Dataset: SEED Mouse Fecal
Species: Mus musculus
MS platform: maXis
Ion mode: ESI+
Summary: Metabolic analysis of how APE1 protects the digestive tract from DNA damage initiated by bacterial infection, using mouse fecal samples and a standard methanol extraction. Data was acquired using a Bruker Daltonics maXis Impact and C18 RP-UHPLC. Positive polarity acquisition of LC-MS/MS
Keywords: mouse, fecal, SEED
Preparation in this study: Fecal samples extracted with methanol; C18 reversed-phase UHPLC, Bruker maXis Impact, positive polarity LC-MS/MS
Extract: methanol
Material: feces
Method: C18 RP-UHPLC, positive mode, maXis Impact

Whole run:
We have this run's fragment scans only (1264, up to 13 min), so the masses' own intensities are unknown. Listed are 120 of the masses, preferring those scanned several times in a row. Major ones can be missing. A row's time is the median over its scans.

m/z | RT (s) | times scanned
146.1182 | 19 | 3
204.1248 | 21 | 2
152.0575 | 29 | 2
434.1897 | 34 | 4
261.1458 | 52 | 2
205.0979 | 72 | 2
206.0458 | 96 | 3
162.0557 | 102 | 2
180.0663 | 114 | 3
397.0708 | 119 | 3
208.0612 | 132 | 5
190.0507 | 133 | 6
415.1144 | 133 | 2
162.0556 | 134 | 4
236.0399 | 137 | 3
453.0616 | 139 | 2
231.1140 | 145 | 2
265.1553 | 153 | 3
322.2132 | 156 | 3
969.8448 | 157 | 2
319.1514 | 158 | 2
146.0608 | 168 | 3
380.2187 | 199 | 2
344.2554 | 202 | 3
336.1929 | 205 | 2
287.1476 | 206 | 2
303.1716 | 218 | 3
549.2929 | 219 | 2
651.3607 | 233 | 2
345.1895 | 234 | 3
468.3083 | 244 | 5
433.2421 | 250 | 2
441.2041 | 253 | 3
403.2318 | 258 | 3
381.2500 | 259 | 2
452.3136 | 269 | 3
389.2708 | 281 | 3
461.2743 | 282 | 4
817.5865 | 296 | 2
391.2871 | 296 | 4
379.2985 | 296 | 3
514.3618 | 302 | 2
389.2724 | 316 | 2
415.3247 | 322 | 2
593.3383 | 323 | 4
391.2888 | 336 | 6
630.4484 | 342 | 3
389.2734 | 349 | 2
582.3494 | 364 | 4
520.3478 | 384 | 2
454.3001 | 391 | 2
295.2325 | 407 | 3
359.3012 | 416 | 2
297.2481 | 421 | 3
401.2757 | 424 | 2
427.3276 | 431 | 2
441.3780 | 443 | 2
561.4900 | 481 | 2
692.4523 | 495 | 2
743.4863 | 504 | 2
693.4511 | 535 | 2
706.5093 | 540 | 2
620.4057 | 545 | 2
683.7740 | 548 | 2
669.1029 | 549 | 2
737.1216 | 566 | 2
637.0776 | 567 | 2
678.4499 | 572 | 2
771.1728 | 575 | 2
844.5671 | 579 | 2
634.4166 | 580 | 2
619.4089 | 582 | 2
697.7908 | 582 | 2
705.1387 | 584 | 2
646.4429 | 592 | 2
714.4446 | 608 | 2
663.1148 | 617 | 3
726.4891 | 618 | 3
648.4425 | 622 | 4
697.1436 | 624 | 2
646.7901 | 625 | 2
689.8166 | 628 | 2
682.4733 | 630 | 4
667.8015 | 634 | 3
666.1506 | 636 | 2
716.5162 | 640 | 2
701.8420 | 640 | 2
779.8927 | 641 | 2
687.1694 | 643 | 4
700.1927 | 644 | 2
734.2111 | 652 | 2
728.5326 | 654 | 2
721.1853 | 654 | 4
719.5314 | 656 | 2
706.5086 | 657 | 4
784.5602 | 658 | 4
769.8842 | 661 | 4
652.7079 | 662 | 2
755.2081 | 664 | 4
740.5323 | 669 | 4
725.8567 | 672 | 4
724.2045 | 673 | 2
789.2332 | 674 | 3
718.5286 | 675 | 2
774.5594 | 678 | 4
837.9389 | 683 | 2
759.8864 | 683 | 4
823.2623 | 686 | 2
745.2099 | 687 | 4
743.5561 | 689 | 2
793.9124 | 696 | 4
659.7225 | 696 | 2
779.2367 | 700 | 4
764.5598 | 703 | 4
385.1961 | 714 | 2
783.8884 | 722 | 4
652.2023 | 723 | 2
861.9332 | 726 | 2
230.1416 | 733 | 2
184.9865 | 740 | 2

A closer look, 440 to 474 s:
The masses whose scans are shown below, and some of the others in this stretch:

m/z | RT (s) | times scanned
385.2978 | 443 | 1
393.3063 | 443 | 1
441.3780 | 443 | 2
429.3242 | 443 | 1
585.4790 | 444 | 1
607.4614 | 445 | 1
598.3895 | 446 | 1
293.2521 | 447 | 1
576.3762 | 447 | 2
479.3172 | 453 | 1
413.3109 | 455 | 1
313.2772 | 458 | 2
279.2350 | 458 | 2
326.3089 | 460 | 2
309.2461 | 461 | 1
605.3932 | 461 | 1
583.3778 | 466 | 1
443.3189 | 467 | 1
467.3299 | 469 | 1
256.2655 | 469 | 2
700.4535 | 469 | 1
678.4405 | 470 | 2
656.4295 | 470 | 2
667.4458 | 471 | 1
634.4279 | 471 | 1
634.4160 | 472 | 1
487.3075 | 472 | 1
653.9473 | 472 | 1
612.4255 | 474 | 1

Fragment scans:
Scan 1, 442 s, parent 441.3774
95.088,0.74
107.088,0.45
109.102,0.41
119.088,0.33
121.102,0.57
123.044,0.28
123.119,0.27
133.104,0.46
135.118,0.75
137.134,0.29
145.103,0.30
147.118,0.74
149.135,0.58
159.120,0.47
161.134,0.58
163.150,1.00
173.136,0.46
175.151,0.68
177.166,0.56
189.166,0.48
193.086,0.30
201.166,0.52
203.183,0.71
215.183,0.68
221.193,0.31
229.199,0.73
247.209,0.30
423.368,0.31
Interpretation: Ion formula probably C30H49O2+. This scan alone may not settle the call. Some main peaks are unassigned, so the spectrum may be mixed.

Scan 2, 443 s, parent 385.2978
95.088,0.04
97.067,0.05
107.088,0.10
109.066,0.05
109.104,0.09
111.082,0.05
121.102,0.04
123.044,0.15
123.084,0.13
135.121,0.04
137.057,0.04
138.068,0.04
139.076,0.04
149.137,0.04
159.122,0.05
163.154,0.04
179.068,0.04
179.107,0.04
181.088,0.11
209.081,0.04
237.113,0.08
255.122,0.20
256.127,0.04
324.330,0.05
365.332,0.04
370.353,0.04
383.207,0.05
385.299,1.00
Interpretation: By mass alone: 121.102 C9H13+, 111.082 C7H11O+, 109.066 C7H9O+.

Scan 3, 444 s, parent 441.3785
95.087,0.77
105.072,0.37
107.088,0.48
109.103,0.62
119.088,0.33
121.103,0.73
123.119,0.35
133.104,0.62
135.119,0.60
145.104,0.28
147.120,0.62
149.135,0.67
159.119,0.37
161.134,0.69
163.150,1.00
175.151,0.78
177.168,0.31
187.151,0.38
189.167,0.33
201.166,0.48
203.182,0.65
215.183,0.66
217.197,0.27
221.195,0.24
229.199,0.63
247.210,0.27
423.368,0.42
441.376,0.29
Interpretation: Precursor loses H2O to 423.368. By mass alone: 161.134 C12H17+, 95.087 C7H11+.

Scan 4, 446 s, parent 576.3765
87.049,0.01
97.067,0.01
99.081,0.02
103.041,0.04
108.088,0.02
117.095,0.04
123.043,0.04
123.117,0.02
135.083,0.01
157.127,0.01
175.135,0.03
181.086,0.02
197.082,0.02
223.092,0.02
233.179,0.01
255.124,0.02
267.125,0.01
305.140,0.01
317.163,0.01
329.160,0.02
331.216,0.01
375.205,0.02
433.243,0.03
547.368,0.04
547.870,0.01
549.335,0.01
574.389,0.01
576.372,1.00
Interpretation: By mass alone: 123.117 C9H15+, 103.041 C4H7O3+.

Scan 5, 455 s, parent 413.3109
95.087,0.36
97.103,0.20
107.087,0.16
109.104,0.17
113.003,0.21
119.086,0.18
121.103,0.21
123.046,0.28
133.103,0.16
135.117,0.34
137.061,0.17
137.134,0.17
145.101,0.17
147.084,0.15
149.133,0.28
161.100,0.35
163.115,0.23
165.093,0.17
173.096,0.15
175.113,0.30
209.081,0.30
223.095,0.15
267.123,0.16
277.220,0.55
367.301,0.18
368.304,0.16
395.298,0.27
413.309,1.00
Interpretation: By mass alone: 165.093 C10H13O2+, 149.133 C11H17+, 137.134 C10H17+, 137.061 C8H9O2+, 135.117 C10H15+, 133.103 C10H13+, 119.086 C9H11+, 107.087 C8H11+.

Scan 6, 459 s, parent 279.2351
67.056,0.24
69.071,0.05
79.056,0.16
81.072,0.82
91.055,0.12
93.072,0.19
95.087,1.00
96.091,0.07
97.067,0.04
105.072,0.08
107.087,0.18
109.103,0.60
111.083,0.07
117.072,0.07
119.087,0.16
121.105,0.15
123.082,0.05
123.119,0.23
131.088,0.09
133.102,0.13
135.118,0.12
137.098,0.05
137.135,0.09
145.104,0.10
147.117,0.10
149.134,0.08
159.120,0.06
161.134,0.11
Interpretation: The ion is C18H31O2+. This scan alone may not settle the call. Some main peaks are unassigned, so the spectrum may be mixed.

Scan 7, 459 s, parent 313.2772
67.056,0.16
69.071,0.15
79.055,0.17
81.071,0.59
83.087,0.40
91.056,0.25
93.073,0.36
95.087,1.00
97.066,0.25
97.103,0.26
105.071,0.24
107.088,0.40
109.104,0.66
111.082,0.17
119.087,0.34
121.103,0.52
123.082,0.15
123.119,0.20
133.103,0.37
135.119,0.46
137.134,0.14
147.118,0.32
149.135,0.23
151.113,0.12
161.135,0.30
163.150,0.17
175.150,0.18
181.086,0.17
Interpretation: The ion is C19H37O3+. This scan alone may not settle the call.
Peak assignments: 69.071: C5H9+; 79.055: C6H7+; 81.071: C6H9+; 91.056: C7H7+; 97.066: C6H9O+; 97.103: C7H13+; 105.071: C8H9+; 111.082: C7H11O+; 119.087: C9H11+; 121.103: C9H13+; 123.082: C8H11O+; 123.119: C9H15+; 133.103: C10H13+; 137.134: C10H17+; 147.118: C11H15+; 151.113: C10H15O+; 163.150: C12H19+

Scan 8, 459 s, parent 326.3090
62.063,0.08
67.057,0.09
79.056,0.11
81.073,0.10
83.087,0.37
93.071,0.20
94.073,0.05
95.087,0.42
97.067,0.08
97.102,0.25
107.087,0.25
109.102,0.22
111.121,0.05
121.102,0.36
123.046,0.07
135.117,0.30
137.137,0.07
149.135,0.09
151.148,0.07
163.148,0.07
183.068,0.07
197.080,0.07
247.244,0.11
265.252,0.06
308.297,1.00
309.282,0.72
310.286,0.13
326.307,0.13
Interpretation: Tentatively the lipid NAE 18:1 (C20H39NO2, [M+H]+).
Peak assignments: 79.056: C6H7+; 93.071: C7H9+; 95.087: C7H11+; 97.102: C7H13+; 107.087: C8H11+; 109.102: C8H13+; 121.102: C9H13+; 135.117: C10H15+; 151.148: C11H19+; 247.244: C18H31+; 308.297: C20H38NO+; 309.282: C20H37O2+; 326.307: C20H40NO2+ precursor

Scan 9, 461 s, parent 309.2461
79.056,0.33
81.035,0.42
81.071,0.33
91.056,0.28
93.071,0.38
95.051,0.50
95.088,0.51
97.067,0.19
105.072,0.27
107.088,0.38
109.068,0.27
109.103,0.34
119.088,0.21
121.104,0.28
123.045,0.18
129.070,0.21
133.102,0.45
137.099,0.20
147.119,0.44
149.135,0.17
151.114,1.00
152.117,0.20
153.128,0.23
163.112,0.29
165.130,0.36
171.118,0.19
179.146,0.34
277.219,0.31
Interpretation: The ion is C19H33O3+. This scan alone may not settle the call.

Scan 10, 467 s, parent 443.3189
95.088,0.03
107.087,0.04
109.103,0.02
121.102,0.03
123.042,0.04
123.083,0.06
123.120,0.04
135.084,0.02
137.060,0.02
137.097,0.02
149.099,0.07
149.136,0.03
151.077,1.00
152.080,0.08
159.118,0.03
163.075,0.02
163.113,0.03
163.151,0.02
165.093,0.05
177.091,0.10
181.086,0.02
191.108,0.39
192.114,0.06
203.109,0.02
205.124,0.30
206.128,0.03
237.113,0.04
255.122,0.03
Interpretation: [M+H]+ of C28H42O4; a weak lead is CC(=CCCC1(C)CCc2c(C)c(O)cc(C)c2O1)CCC=C(C)CCCC(C)C(=O)O or something close to it. Class: Prenol lipids.
Chance of each structure for C28H42O4 [M+H]+: 0.08 CC(=CCCC1(C)CCc2c(C)c(O)cc(C)c2O1)CCC=C(C)CCCC(C)C(=O)O; 0.08 COc1cc(C)c2c(c1)CCC(C)(CCC=C(C)CCC=C(C)CCCC(C)C(=O)O)O2; 0.07 CC(=CCCC1(C)CCc2cc(O)c(C)c(C)c2O1)CCC=C(C)CCCC(C)C(=O)O (in silico); 0.04 COC(=O)C(C)CCCC(C)=CCCC(C)=CCCC1(C)CCc2cc(O)cc(C)c2O1; 0.73 other
Peak assignments: 151.077: C9H11O2+; 165.093: C10H13O2+; 177.091: C11H13O2+; 191.108: C12H15O2+; 205.124: C13H17O2+

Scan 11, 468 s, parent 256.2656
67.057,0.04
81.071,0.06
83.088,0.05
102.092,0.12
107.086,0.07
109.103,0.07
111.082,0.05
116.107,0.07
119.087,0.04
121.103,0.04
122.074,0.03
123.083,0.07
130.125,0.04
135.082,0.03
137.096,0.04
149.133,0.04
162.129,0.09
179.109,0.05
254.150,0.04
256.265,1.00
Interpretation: The ion is C16H34NO+. This scan alone may not settle the call.

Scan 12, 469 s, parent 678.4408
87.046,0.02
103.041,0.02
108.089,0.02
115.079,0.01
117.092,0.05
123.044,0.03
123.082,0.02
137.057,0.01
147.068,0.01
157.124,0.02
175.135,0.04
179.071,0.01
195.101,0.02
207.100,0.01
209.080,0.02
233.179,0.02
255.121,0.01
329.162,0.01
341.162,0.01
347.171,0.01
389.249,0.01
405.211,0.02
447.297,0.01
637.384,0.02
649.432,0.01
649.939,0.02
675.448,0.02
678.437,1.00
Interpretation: By mass alone: 157.124 C9H17O2+, 123.082 C8H11O+, 87.046 C4H7O2+.

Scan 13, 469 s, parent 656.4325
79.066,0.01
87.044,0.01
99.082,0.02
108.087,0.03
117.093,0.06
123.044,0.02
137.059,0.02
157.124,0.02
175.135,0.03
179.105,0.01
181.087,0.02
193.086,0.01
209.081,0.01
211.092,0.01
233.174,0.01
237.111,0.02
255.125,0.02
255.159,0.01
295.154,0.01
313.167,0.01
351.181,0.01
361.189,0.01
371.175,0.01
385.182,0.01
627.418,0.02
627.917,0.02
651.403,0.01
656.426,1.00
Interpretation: By mass alone: 157.124 C9H17O2+, 99.082 C6H11O+, 87.044 C4H7O2+.

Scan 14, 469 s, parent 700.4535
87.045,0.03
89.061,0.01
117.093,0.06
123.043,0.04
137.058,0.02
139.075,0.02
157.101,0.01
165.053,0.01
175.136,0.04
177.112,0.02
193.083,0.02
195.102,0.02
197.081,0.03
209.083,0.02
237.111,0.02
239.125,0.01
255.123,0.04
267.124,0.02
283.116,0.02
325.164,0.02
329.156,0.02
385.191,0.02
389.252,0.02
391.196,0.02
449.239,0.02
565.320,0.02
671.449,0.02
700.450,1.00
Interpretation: By mass alone: 157.101 C12H13+, 117.093 C6H13O2+, 89.061 C4H9O2+, 87.045 C4H7O2+.

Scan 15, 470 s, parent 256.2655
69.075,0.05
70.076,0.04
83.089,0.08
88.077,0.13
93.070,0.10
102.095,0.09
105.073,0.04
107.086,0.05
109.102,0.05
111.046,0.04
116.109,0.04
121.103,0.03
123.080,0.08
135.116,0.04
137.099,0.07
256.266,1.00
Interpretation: C16H34NO+; most likely C16H33NO as [M+H]+. No structure assigned.

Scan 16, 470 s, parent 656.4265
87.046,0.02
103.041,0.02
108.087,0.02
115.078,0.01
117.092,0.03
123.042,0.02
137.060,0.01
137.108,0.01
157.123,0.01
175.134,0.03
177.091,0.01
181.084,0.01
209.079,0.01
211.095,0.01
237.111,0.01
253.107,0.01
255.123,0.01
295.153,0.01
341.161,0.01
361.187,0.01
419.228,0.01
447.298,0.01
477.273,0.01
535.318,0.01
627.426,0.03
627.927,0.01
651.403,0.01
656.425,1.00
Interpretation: By mass alone: 137.108 C8H13N2+, 117.092 C6H13O2+.

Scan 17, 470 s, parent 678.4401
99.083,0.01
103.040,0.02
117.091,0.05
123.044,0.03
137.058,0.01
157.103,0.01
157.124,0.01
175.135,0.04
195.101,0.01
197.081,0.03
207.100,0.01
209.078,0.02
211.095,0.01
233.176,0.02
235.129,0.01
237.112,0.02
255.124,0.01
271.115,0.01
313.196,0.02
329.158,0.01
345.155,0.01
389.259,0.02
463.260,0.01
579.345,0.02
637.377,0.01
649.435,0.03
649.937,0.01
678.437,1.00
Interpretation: By mass alone: 157.124 C9H17O2+, 157.103 C12H13+, 103.040 C4H7O3+.

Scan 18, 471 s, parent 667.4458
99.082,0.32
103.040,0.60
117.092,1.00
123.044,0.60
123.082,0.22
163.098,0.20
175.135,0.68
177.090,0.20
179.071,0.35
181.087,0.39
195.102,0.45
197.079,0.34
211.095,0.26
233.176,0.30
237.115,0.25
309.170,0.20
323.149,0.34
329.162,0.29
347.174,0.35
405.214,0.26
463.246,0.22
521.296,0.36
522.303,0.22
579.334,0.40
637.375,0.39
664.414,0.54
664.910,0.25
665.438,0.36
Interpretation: By mass alone: 123.082 C8H11O+, 103.040 C4H7O3+, 99.082 C6H11O+.

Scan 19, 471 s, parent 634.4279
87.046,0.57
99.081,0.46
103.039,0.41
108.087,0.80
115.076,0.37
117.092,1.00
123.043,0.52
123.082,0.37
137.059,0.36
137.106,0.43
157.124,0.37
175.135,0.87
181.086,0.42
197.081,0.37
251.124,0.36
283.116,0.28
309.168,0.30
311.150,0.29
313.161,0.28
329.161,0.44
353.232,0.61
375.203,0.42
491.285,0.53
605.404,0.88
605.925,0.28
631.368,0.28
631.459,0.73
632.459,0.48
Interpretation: By mass alone: 157.124 C9H17O2+, 123.082 C8H11O+, 117.092 C6H13O2+, 103.039 C4H7O3+, 87.046 C4H7O2+.

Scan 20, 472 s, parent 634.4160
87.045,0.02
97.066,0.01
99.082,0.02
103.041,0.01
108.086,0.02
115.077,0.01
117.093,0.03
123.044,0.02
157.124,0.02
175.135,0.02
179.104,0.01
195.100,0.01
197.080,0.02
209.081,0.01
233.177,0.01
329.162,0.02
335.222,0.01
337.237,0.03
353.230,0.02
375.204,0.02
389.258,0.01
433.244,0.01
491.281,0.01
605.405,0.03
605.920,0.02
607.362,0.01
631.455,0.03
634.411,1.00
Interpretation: By mass alone: 157.124 C9H17O2+, 117.093 C6H13O2+, 115.077 C6H11O2+, 99.082 C6H11O+, 97.066 C6H9O+, 87.045 C4H7O2+.

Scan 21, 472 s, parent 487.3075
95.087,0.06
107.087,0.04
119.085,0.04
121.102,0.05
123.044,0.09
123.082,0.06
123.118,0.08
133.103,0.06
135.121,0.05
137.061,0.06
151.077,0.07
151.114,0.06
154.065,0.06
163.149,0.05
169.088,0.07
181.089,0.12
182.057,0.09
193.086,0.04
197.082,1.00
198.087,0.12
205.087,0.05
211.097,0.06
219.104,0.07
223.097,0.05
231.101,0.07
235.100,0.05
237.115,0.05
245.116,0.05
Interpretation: Ion formula probably C29H43O6+. This scan alone may not settle the call.
Peak assignments: 95.087: C7H11+; 121.102: C9H13+; 123.118: C9H15+; 133.103: C10H13+; 137.061: C8H9O2+; 151.077: C9H11O2+; 163.149: C12H19+; 197.082: C10H13O4+; 205.087: C12H13O3+; 211.097: C11H15O4+; 219.104: C13H15O3+; 223.097: C12H15O4+; 237.115: C13H17O4+

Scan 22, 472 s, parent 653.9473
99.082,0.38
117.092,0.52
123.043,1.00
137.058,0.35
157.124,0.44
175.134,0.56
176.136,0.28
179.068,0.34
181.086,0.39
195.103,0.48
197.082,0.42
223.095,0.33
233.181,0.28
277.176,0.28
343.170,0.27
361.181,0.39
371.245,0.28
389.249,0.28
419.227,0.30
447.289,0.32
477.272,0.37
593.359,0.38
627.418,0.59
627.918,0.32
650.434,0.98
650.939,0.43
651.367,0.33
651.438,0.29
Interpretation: By mass alone: 157.124 C9H17O2+, 99.082 C6H11O+.

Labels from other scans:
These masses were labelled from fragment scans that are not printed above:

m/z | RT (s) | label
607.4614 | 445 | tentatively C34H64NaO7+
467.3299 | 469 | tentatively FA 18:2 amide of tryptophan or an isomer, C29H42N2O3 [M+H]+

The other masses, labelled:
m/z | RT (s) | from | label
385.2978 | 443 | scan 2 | unknown
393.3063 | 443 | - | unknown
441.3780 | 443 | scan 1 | tentatively C30H49O2+ (the spectrum may be mixed)
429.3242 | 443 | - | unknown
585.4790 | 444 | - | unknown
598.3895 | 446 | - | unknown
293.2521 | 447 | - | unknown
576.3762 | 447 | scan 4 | unknown
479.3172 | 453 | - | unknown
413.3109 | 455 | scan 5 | unknown
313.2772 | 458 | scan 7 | probably C19H37O3+
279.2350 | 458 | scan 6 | probably C18H31O2+ (the spectrum may be mixed)
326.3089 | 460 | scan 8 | tentatively NAE 18:1, C20H39NO2 [M+H]+
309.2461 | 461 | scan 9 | probably C19H33O3+
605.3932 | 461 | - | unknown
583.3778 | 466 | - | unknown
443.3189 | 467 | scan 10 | tentatively CC(=CCCC1(C)CCc2c(C)c(O)cc(C)c2O1)CCC=C(C)CCCC(C)C(=O)O or an isomer, C28H42O4 [M+H]+
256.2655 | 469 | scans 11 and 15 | probably C16H33NO [M+H]+
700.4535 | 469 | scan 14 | unknown
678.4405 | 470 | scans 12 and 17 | unknown
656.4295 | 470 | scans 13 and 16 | unknown
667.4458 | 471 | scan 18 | unknown
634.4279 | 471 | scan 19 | unknown
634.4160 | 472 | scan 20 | unknown
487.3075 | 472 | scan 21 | tentatively C29H43O6+
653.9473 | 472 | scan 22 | unknown
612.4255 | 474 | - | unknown